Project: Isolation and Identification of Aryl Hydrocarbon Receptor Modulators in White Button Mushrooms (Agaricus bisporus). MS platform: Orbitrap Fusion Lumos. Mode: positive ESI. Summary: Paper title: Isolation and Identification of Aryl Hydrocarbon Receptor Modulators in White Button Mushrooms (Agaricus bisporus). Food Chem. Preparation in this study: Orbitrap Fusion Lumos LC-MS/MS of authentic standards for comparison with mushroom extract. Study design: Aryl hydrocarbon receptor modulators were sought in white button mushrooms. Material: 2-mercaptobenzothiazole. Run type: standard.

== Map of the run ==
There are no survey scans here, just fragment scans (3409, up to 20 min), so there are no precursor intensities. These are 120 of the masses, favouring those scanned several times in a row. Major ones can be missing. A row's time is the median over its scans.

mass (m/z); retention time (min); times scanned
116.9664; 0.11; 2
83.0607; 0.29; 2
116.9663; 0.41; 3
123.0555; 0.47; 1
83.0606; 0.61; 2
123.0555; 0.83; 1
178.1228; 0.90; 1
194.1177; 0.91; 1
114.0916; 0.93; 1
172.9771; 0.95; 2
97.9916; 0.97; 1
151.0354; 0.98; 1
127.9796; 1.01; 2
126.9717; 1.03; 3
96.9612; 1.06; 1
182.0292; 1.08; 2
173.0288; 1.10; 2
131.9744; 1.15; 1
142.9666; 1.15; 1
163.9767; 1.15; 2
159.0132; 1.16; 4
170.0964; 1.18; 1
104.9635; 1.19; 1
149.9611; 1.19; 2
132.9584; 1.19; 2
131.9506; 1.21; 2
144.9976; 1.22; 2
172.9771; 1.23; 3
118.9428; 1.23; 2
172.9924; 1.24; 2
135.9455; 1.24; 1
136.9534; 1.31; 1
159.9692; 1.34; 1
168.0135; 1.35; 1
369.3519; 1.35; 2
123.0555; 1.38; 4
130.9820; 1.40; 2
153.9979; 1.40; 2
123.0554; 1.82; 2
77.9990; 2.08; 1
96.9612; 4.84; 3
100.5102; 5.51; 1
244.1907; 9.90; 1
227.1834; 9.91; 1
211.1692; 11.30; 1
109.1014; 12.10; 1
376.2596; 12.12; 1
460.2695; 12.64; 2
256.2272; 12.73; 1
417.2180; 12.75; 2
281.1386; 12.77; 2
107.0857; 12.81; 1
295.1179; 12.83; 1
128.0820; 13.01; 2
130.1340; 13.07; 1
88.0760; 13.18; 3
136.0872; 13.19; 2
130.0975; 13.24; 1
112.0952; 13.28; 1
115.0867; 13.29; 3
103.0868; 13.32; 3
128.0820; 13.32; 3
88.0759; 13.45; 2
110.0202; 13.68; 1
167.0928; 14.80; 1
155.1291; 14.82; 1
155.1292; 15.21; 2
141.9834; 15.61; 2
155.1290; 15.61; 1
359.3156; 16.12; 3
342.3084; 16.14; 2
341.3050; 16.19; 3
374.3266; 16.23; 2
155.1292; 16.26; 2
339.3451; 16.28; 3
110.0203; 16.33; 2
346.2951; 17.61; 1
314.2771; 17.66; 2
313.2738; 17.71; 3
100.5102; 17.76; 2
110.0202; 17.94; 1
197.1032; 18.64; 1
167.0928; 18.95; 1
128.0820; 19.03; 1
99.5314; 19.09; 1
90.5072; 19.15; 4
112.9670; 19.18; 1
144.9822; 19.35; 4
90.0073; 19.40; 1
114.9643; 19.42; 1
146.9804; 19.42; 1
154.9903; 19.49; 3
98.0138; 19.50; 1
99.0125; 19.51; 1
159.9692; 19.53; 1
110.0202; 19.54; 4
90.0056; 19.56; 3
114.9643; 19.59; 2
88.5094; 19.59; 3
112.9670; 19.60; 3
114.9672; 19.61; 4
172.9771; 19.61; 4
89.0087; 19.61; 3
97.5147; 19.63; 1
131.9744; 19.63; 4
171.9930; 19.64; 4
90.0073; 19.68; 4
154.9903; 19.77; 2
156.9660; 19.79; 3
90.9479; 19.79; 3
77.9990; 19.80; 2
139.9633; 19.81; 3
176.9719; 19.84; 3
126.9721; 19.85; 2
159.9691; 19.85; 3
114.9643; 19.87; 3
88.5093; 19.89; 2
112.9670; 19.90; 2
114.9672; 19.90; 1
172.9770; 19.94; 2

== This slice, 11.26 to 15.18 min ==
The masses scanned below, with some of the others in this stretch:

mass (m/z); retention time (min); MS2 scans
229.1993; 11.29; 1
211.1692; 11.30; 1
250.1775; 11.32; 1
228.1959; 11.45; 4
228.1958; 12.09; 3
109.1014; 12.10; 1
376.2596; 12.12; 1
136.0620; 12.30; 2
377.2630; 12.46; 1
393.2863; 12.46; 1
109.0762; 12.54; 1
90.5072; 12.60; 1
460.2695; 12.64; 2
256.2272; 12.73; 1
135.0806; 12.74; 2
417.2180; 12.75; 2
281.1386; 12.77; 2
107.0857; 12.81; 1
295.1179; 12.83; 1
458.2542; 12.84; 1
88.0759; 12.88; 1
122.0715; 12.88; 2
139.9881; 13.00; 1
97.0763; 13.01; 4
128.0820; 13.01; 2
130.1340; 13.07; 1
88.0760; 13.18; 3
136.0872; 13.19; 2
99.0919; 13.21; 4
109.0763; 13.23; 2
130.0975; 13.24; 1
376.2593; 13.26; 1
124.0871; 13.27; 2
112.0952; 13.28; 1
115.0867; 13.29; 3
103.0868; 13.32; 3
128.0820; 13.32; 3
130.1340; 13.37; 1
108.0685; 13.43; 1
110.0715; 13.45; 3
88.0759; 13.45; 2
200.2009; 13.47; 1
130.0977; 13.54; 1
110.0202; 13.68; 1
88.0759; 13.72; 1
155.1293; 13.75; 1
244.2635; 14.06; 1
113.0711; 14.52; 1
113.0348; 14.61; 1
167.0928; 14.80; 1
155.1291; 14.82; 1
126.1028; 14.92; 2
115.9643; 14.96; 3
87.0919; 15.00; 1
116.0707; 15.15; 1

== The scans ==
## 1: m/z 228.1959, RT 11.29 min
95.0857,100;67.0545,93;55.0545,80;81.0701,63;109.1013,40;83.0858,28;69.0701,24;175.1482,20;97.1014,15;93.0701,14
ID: Composition C13H26NO2+; not identified further. (p = 1.00).
Peak formulas, by exact mass: 55.0545 C4H7+; 67.0545 C5H7+; 69.0701 C5H9+; 81.0701 C6H9+; 83.0858 C6H11+; 93.0701 C7H9+; 95.0857 C7H11+; 97.1014 C7H13+; 109.1013 C8H13+; 175.1482 C13H19+

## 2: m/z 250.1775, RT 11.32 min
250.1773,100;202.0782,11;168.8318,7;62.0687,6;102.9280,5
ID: Composition C13H25NNaO2+; not identified further. Another ion of the same compound would help confirm this.

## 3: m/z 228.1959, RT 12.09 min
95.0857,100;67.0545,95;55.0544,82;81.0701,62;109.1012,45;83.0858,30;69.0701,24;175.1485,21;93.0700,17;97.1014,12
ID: Composition C13H26NO2+; not identified further. (p = 1.00).
Peak formulas, by exact mass: 55.0544 C4H7+; 67.0545 C5H7+; 69.0701 C5H9+; 81.0701 C6H9+; 83.0858 C6H11+; 93.0700 C7H9+; 95.0857 C7H11+; 97.1014 C7H13+; 109.1012 C8H13+; 175.1485 C13H19+

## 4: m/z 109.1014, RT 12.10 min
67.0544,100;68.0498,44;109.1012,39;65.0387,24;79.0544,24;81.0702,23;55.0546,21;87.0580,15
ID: Composition C8H13+; not identified further. (p = 1.00).
Peak formulas, by exact mass: 55.0546 C4H7+; 65.0387 C5H5+; 67.0544 C5H7+; 79.0544 C6H7+; 81.0702 C6H9+; 109.1012 C8H13+ precursor

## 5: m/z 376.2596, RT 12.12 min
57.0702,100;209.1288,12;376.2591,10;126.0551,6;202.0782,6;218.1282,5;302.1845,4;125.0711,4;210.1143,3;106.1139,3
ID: [M+H]+ of C21H33N3O3; a weak lead is CC(C)(C)C(=O)Nc1cc(NC(=O)C(C)(C)C)cc(NC(=O)C(C)(C)C)c1 or something close to it. (p = 0.50).
Candidates for C21H33N3O3 [M+H]+, with the chance of each: CC(C)(C)C(=O)Nc1cc(NC(=O)C(C)(C)C)cc(NC(=O)C(C)(C)C)c1: 38%; CC(C)CC(=O)Nc1cc(NC(=O)C(C)(C)C)cc(NC(=O)C(C)(C)C)c1: 7%; CC(C)(C)C(=O)Nc1cccc(NC(=O)C(C)(C)C)c1NC(=O)C(C)(C)C: 3%; CC(C)(C)C(=O)Nc1ccc(NC(=O)C(C)(C)C)c(NC(=O)C(C)(C)C)c1: 3%; other: 49%
Peak formulas, by exact mass: 57.0702 C4H9+; 126.0551 C6H8NO2+; 209.1288 C11H17N2O2+; 376.2591 C21H34N3O3+ precursor

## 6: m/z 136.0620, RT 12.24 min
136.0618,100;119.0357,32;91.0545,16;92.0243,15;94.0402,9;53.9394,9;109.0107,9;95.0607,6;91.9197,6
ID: Composition C5H6N5+; not identified further. (p = 0.98). Likely class: Imidazopyrimidines. This scan alone may not settle the call.
Peak formulas, by exact mass: 92.0243 C4H2N3+; 94.0402 C4H4N3+; 119.0357 C5H3N4+; 136.0618 C5H6N5+ precursor

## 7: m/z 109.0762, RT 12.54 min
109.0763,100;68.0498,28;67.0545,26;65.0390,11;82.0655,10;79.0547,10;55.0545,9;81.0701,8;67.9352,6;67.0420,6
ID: Composition C6H9N2+; not identified further. (p = 1.00). Likely class: Diazines.
Peak formulas, by exact mass: 55.0545 C4H7+; 65.0390 C5H5+; 67.0545 C5H7+; 68.0498 C4H6N+; 82.0655 C5H8N+; 109.0763 C6H9N2+ precursor

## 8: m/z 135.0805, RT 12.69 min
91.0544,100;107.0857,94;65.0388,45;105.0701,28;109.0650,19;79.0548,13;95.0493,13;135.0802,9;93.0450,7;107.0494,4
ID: Composition C9H11O+; not identified further. (p = 1.00). Likely class: Benzene and substituted derivatives.
Peak formulas, by exact mass: 65.0388 C5H5+; 79.0548 C6H7+; 91.0544 C7H7+; 95.0493 C6H7O+; 105.0701 C8H9+; 107.0857 C8H11+; 109.0650 C7H9O+; 135.0802 C9H11O+ precursor

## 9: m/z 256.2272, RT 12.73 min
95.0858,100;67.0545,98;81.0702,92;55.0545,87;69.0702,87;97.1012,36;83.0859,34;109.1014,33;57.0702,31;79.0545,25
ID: Composition C15H30NO2+; not identified further. (p = 1.00).
Peak formulas, by exact mass: 55.0545 C4H7+; 57.0702 C4H9+; 67.0545 C5H7+; 69.0702 C5H9+; 79.0545 C6H7+; 81.0702 C6H9+; 83.0859 C6H11+; 95.0858 C7H11+; 97.1012 C7H13+; 109.1014 C8H13+

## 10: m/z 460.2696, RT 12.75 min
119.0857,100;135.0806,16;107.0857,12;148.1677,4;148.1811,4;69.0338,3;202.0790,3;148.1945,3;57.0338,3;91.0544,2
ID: Ranked ion formulas (unconfirmed): C26H38NO6+ 0.82. Under C26H38NO6+: fragment formulas: 135.0806 C9H11O+, 119.0857 C9H11+, 107.0857 C8H11+. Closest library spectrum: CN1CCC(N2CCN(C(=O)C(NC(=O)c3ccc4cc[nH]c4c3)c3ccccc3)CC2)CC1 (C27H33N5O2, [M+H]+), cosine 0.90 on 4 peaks; too weak to name it.

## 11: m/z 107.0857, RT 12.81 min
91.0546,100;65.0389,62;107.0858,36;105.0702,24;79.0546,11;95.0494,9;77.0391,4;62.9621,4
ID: Composition C8H11+; not identified further. (p = 1.00).
Peak formulas, by exact mass: 65.0389 C5H5+; 77.0391 C6H5+; 79.0546 C6H7+; 91.0546 C7H7+; 107.0858 C8H11+ precursor

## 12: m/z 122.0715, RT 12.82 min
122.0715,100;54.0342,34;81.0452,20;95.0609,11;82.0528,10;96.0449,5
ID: Composition C6H8N3+; not identified further. (p = 1.00).
Peak formulas, by exact mass: 54.0342 C3H4N+; 81.0452 C4H5N2+; 95.0609 C5H7N2+; 122.0715 C6H8N3+ precursor

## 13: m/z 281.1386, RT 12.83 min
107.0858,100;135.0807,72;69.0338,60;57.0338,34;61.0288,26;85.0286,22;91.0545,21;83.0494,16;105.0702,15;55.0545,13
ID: Composition C15H21O5+; not identified further. (p = 1.00).
Candidates for C15H22O6 [M+H-H2O]+, with the chance of each: Cc1ccc(C2OC(CO)C(O)C(C(O)CO)O2)cc1C: 27%; Cc1ccc(C2OCC(O)C(C(O)C(O)CO)O2)cc1C: 9%; Cc1ccc(C2OCC(O)C(C(O)C(O)CO)O2)c(C)c1: 7%; other: 57%
Peak formulas, by exact mass: 55.0545 C4H7+; 57.0338 C3H5O+; 61.0288 C2H5O2+; 69.0338 C4H5O+; 83.0494 C5H7O+; 85.0286 C4H5O2+; 91.0545 C7H7+; 105.0702 C8H9+; 107.0858 C8H11+; 135.0807 C9H11O+

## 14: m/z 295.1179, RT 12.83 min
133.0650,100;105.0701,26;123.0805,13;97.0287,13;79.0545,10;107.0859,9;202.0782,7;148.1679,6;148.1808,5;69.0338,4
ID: Composition C15H19O6+; not identified further. (p = 1.00).
Peak formulas, by exact mass: 69.0338 C4H5O+; 79.0545 C6H7+; 97.0287 C5H5O2+; 105.0701 C8H9+; 107.0859 C8H11+; 123.0805 C8H11O+; 133.0650 C9H9O+

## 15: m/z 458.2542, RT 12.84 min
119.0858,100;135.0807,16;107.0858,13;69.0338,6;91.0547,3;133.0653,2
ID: The ion is best explained as C26H36NO6+.
Peak formulas, by exact mass: 69.0338 C4H5O+; 107.0858 C8H11+; 119.0858 C9H11+; 135.0807 C9H11O+

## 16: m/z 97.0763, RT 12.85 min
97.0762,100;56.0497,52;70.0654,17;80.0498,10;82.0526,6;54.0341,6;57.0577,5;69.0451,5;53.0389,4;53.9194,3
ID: Composition C5H9N2+; not identified further. (p = 1.00).
Peak formulas, by exact mass: 53.0389 C4H5+; 54.0341 C3H4N+; 56.0497 C3H6N+; 69.0451 C3H5N2+; 70.0654 C4H8N+; 80.0498 C5H6N+; 97.0762 C5H9N2+ precursor

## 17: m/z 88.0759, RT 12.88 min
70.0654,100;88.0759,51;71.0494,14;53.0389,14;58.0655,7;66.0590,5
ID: Likely formula C4H9NO ([M+H]+, ion C4H10NO+). (p = 0.90).
Candidates, with the chance of each: 3-aminobut-3-en-2-ol, C=C(N)C(C)O as [M+H]+: 28%; 1-aminobutane-2,3-diol, CC(O)C(O)CN as [M+H-H2O]+: 6%; 1-aminobut-3-en-1-ol, C=CCC(N)O as [M+H]+: 5%; other: 61%
Peak formulas, by exact mass: 53.0389 C4H5+; 58.0655 C3H8N+; 70.0654 C4H8N+; 71.0494 C4H7O+; 88.0759 C4H10NO+ precursor

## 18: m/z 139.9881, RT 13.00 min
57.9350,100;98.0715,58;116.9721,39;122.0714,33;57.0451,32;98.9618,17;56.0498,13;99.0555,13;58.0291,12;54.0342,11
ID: Likely inorganic or metal-containing ion. This scan alone may not settle the call. (p = 0.78)

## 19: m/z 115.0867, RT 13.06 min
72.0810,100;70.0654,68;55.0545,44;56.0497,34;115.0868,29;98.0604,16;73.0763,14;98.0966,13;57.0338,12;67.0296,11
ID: Likely formula C5H10N2O ([M+H]+, ion C5H11N2O+). (p = 0.86).
Peak formulas, by exact mass: 55.0545 C4H7+; 56.0497 C3H6N+; 57.0338 C3H5O+; 67.0296 C3H3N2+; 70.0654 C4H8N+; 72.0810 C4H10N+; 73.0763 C3H9N2+; 98.0604 C5H8NO+; 115.0868 C5H11N2O+ precursor

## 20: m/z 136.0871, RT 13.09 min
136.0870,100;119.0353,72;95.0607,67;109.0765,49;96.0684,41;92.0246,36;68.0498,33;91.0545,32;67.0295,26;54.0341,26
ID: Composition C7H10N3+; not identified further. (p = 1.00).
Peak formulas, by exact mass: 54.0341 C3H4N+; 67.0295 C3H3N2+; 68.0498 C4H6N+; 92.0246 C4H2N3+; 95.0607 C5H7N2+; 109.0765 C6H9N2+; 136.0870 C7H10N3+ precursor

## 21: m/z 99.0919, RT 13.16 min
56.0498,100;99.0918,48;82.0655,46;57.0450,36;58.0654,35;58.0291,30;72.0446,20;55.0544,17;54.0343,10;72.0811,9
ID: Composition C5H11N2+; not identified further. (p = 0.99).
Peak formulas, by exact mass: 54.0343 C3H4N+; 55.0544 C4H7+; 56.0498 C3H6N+; 57.0450 C2H5N2+; 58.0654 C3H8N+; 72.0811 C4H10N+; 82.0655 C5H8N+; 99.0918 C5H11N2+ precursor

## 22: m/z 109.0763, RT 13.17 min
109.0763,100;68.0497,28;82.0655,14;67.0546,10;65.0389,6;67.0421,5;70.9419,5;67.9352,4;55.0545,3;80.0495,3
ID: Composition C6H9N2+; not identified further. (p = 1.00). Likely class: Diazines.
Peak formulas, by exact mass: 55.0545 C4H7+; 65.0389 C5H5+; 67.0546 C5H7+; 68.0497 C4H6N+; 80.0495 C5H6N+; 82.0655 C5H8N+; 109.0763 C6H9N2+ precursor

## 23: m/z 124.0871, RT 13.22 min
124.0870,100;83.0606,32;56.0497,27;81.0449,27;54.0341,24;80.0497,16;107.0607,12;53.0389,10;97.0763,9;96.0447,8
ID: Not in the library, but it fragments like 5-methylcytosine (Cc1cnc(=O)[nH]c1N) offset by -1.9793 = +CH2 -O. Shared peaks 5, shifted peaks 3. That gives C6H9N3 ([M+H]+). The formula is firmer than the structure.
Peak formulas, by exact mass: 54.0341 C3H4N+; 56.0497 C3H6N+; 80.0497 C5H6N+; 81.0449 C4H5N2+; 83.0606 C4H7N2+; 107.0607 C6H7N2+; 124.0870 C6H10N3+ precursor

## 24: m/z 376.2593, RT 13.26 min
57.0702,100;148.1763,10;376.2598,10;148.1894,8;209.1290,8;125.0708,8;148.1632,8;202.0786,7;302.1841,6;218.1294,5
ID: Small ions: 125.0708 C6H9N2O+, 57.0702 C4H9+. Ranked ion formulas (unconfirmed): C21H34N3O3+ 0.29.

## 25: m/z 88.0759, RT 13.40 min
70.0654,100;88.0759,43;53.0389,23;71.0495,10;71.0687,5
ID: Likely formula C4H9NO ([M+H]+, ion C4H10NO+). (p = 0.84).
Candidates for C4H9NO [M+H]+, with the chance of each: 3-aminobut-3-en-2-ol, C=C(N)C(C)O: 8%; 2-(methylideneamino)propan-1-ol, C=NC(C)CO: 3%; other: 89%
Peak formulas, by exact mass: 53.0389 C4H5+; 70.0654 C4H8N+; 71.0495 C4H7O+; 88.0759 C4H10NO+ precursor

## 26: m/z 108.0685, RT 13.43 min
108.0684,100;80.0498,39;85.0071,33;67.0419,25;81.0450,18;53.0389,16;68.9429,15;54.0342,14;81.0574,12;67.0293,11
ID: Losses from the precursor: HCN to 81.0574. Small ions: 81.0450 C4H5N2+, 80.0498 C5H6N+, 67.0293 C3H3N2+, 54.0342 C3H4N+, 53.0389 C4H5+.

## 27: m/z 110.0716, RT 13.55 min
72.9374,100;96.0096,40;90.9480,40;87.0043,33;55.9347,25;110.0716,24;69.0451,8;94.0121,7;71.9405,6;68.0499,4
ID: Composition C5H8N3+; not identified further. May be an in-source fragment. Much of the strong signal is not assigned to this ion.

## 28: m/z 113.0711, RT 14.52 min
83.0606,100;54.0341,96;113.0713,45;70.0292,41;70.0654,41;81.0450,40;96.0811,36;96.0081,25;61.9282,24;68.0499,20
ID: Likely formula C5H8N2O ([M+H]+, ion C5H9N2O+). (p = 0.87).
Peak formulas, by exact mass: 54.0341 C3H4N+; 68.0499 C4H6N+; 70.0292 C3H4NO+; 70.0654 C4H8N+; 81.0450 C4H5N2+; 83.0606 C4H7N2+; 113.0713 C5H9N2O+ precursor

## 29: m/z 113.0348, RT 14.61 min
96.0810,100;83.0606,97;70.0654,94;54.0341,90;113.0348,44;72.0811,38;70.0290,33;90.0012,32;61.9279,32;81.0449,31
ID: Tentative composition C4H5N2O2+. This spectrum alone may not be enough to confirm it. Much of the strong signal is not assigned to this ion.

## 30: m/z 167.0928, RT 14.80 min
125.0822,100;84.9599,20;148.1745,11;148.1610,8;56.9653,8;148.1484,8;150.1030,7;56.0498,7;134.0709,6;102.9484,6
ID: Tentative composition C7H11N4O+. This spectrum alone may not be enough to confirm it. (p = 0.68).
Candidates for C7H10N4O [M+H]+, with the chance of each: CC(=O)Nc1nc(C)nc(C)n1 (in silico): 6%; CC(=O)Nc1nnc(C)c(C)n1 (in silico): 5%; other: 89%
Peak formulas, by exact mass: 56.0498 C3H6N+; 125.0822 C5H9N4+

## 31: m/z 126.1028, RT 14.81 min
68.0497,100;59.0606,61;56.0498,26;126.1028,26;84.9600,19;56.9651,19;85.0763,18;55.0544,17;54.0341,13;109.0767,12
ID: Likely formula C6H11N3 ([M+H]+, ion C6H12N3+). (p = 0.89).
Peak formulas, by exact mass: 54.0341 C3H4N+; 55.0544 C4H7+; 56.0498 C3H6N+; 59.0606 C2H7N2+; 68.0497 C4H6N+; 85.0763 C4H9N2+; 109.0767 C6H9N2+; 126.1028 C6H12N3+ precursor

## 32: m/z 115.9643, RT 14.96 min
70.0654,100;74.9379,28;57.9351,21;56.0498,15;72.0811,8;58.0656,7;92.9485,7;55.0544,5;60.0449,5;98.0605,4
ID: Unknown.

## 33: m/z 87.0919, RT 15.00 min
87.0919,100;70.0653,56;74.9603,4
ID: Composition C4H11N2+; not identified further. This scan alone may not settle the call. (p = 0.96).
Candidates for C4H10N2 [M+H]+, with the chance of each: 2-methylcyclopropane-1,1-diamine, CC1CC1(N)N: 8%; but-3-ene-2,2-diamine, C=CC(C)(N)N: 3%; other: 89%
Peak formulas, by exact mass: 70.0653 C4H8N+; 87.0919 C4H11N2+ precursor

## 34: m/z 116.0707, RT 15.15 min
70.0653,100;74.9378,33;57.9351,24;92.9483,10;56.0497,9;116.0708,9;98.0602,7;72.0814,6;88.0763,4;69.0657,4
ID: Likely Proline, O=C(O)C1CCCN1 or a close isomer (C5H9NO2, [M+H]+). (p = 0.75). Likely class: Carboxylic acids and derivatives.
Candidates for C5H9NO2 [M+H]+, with the chance of each: Proline, O=C(O)C1CCCN1: 38%; 2-(prop-1-enylamino)acetic acid, CC=CNCC(=O)O: 3%; other: 59%
Peak formulas, by exact mass: 56.0497 C3H6N+; 70.0653 C4H8N+; 72.0814 C4H10N+; 88.0763 C4H10NO+; 98.0602 C5H8NO+; 116.0708 C5H10NO2+ precursor

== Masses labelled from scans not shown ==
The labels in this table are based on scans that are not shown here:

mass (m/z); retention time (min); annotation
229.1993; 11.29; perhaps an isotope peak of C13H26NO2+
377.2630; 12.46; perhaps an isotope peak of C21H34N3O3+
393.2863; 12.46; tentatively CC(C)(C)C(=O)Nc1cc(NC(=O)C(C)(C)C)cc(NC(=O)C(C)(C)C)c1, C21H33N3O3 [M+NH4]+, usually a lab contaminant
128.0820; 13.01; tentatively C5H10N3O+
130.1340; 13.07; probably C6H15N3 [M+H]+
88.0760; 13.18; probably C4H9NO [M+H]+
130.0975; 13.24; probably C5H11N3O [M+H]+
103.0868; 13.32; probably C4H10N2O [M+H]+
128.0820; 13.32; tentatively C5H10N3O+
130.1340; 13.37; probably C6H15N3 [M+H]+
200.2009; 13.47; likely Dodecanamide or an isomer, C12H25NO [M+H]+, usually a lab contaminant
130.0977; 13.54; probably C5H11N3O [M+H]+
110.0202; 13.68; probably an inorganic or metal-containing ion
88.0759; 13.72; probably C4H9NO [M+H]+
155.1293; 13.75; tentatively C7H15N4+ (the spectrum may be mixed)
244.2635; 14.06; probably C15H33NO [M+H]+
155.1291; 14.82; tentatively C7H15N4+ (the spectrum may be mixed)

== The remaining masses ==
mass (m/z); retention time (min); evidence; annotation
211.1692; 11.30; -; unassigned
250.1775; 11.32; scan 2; probably C13H25NNaO2+
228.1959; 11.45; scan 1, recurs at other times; C13H26NO2+ (perhaps background, or a peak's tail)
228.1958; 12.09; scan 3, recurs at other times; C13H26NO2+ (perhaps background, or a peak's tail)
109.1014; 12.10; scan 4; C8H13+
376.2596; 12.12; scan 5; tentatively CC(C)(C)C(=O)Nc1cc(NC(=O)C(C)(C)C)cc(NC(=O)C(C)(C)C)c1 or an isomer, C21H33N3O3 [M+H]+, usually a lab contaminant
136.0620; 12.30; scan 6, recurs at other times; probably C5H6N5+ (perhaps background, or a peak's tail)
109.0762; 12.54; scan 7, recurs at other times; C6H9N2+ (perhaps background, or a peak's tail)
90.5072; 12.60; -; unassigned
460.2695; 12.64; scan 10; unassigned
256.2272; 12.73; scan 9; C15H30NO2+
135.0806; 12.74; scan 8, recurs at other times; C9H11O+ (perhaps background, or a peak's tail)
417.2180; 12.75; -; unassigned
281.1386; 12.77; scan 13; C15H21O5+
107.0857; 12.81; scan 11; C8H11+
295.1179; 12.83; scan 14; C15H19O6+
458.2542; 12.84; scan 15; C26H36NO6+
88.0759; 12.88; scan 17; probably C4H9NO [M+H]+
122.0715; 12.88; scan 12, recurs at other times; C6H8N3+ (perhaps background, or a peak's tail)
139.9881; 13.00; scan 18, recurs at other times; probably an inorganic or metal-containing ion (perhaps background, or a peak's tail)
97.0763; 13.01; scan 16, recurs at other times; C5H9N2+ (perhaps background, or a peak's tail)
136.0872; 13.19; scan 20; C7H10N3+
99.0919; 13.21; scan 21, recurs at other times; C5H11N2+ (perhaps background, or a peak's tail)
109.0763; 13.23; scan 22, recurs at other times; C6H9N2+ (perhaps background, or a peak's tail)
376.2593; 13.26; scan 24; unassigned
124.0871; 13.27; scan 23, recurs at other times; probably C6H9N3 [M+H]+ (perhaps background, or a peak's tail)
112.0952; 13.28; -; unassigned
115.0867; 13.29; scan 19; probably C5H10N2O [M+H]+
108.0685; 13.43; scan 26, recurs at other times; unassigned (perhaps background, or a peak's tail)
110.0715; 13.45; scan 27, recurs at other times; probably C5H8N3+ (the spectrum may be mixed) (perhaps background, or a peak's tail)
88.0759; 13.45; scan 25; probably C4H9NO [M+H]+
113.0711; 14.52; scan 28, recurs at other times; probably C5H8N2O [M+H]+ (perhaps background, or a peak's tail)
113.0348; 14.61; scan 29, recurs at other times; tentatively C4H5N2O2+ (the spectrum may be mixed) (perhaps background, or a peak's tail)
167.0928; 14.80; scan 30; tentatively C7H11N4O+
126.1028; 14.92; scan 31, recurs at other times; probably C6H11N3 [M+H]+ (perhaps background, or a peak's tail)
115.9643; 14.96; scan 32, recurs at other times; unassigned (perhaps background, or a peak's tail)
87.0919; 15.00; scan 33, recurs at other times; probably C4H11N2+ (perhaps background, or a peak's tail)
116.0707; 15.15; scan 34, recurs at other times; likely Proline or an isomer, C5H9NO2 [M+H]+ (perhaps background, or a peak's tail)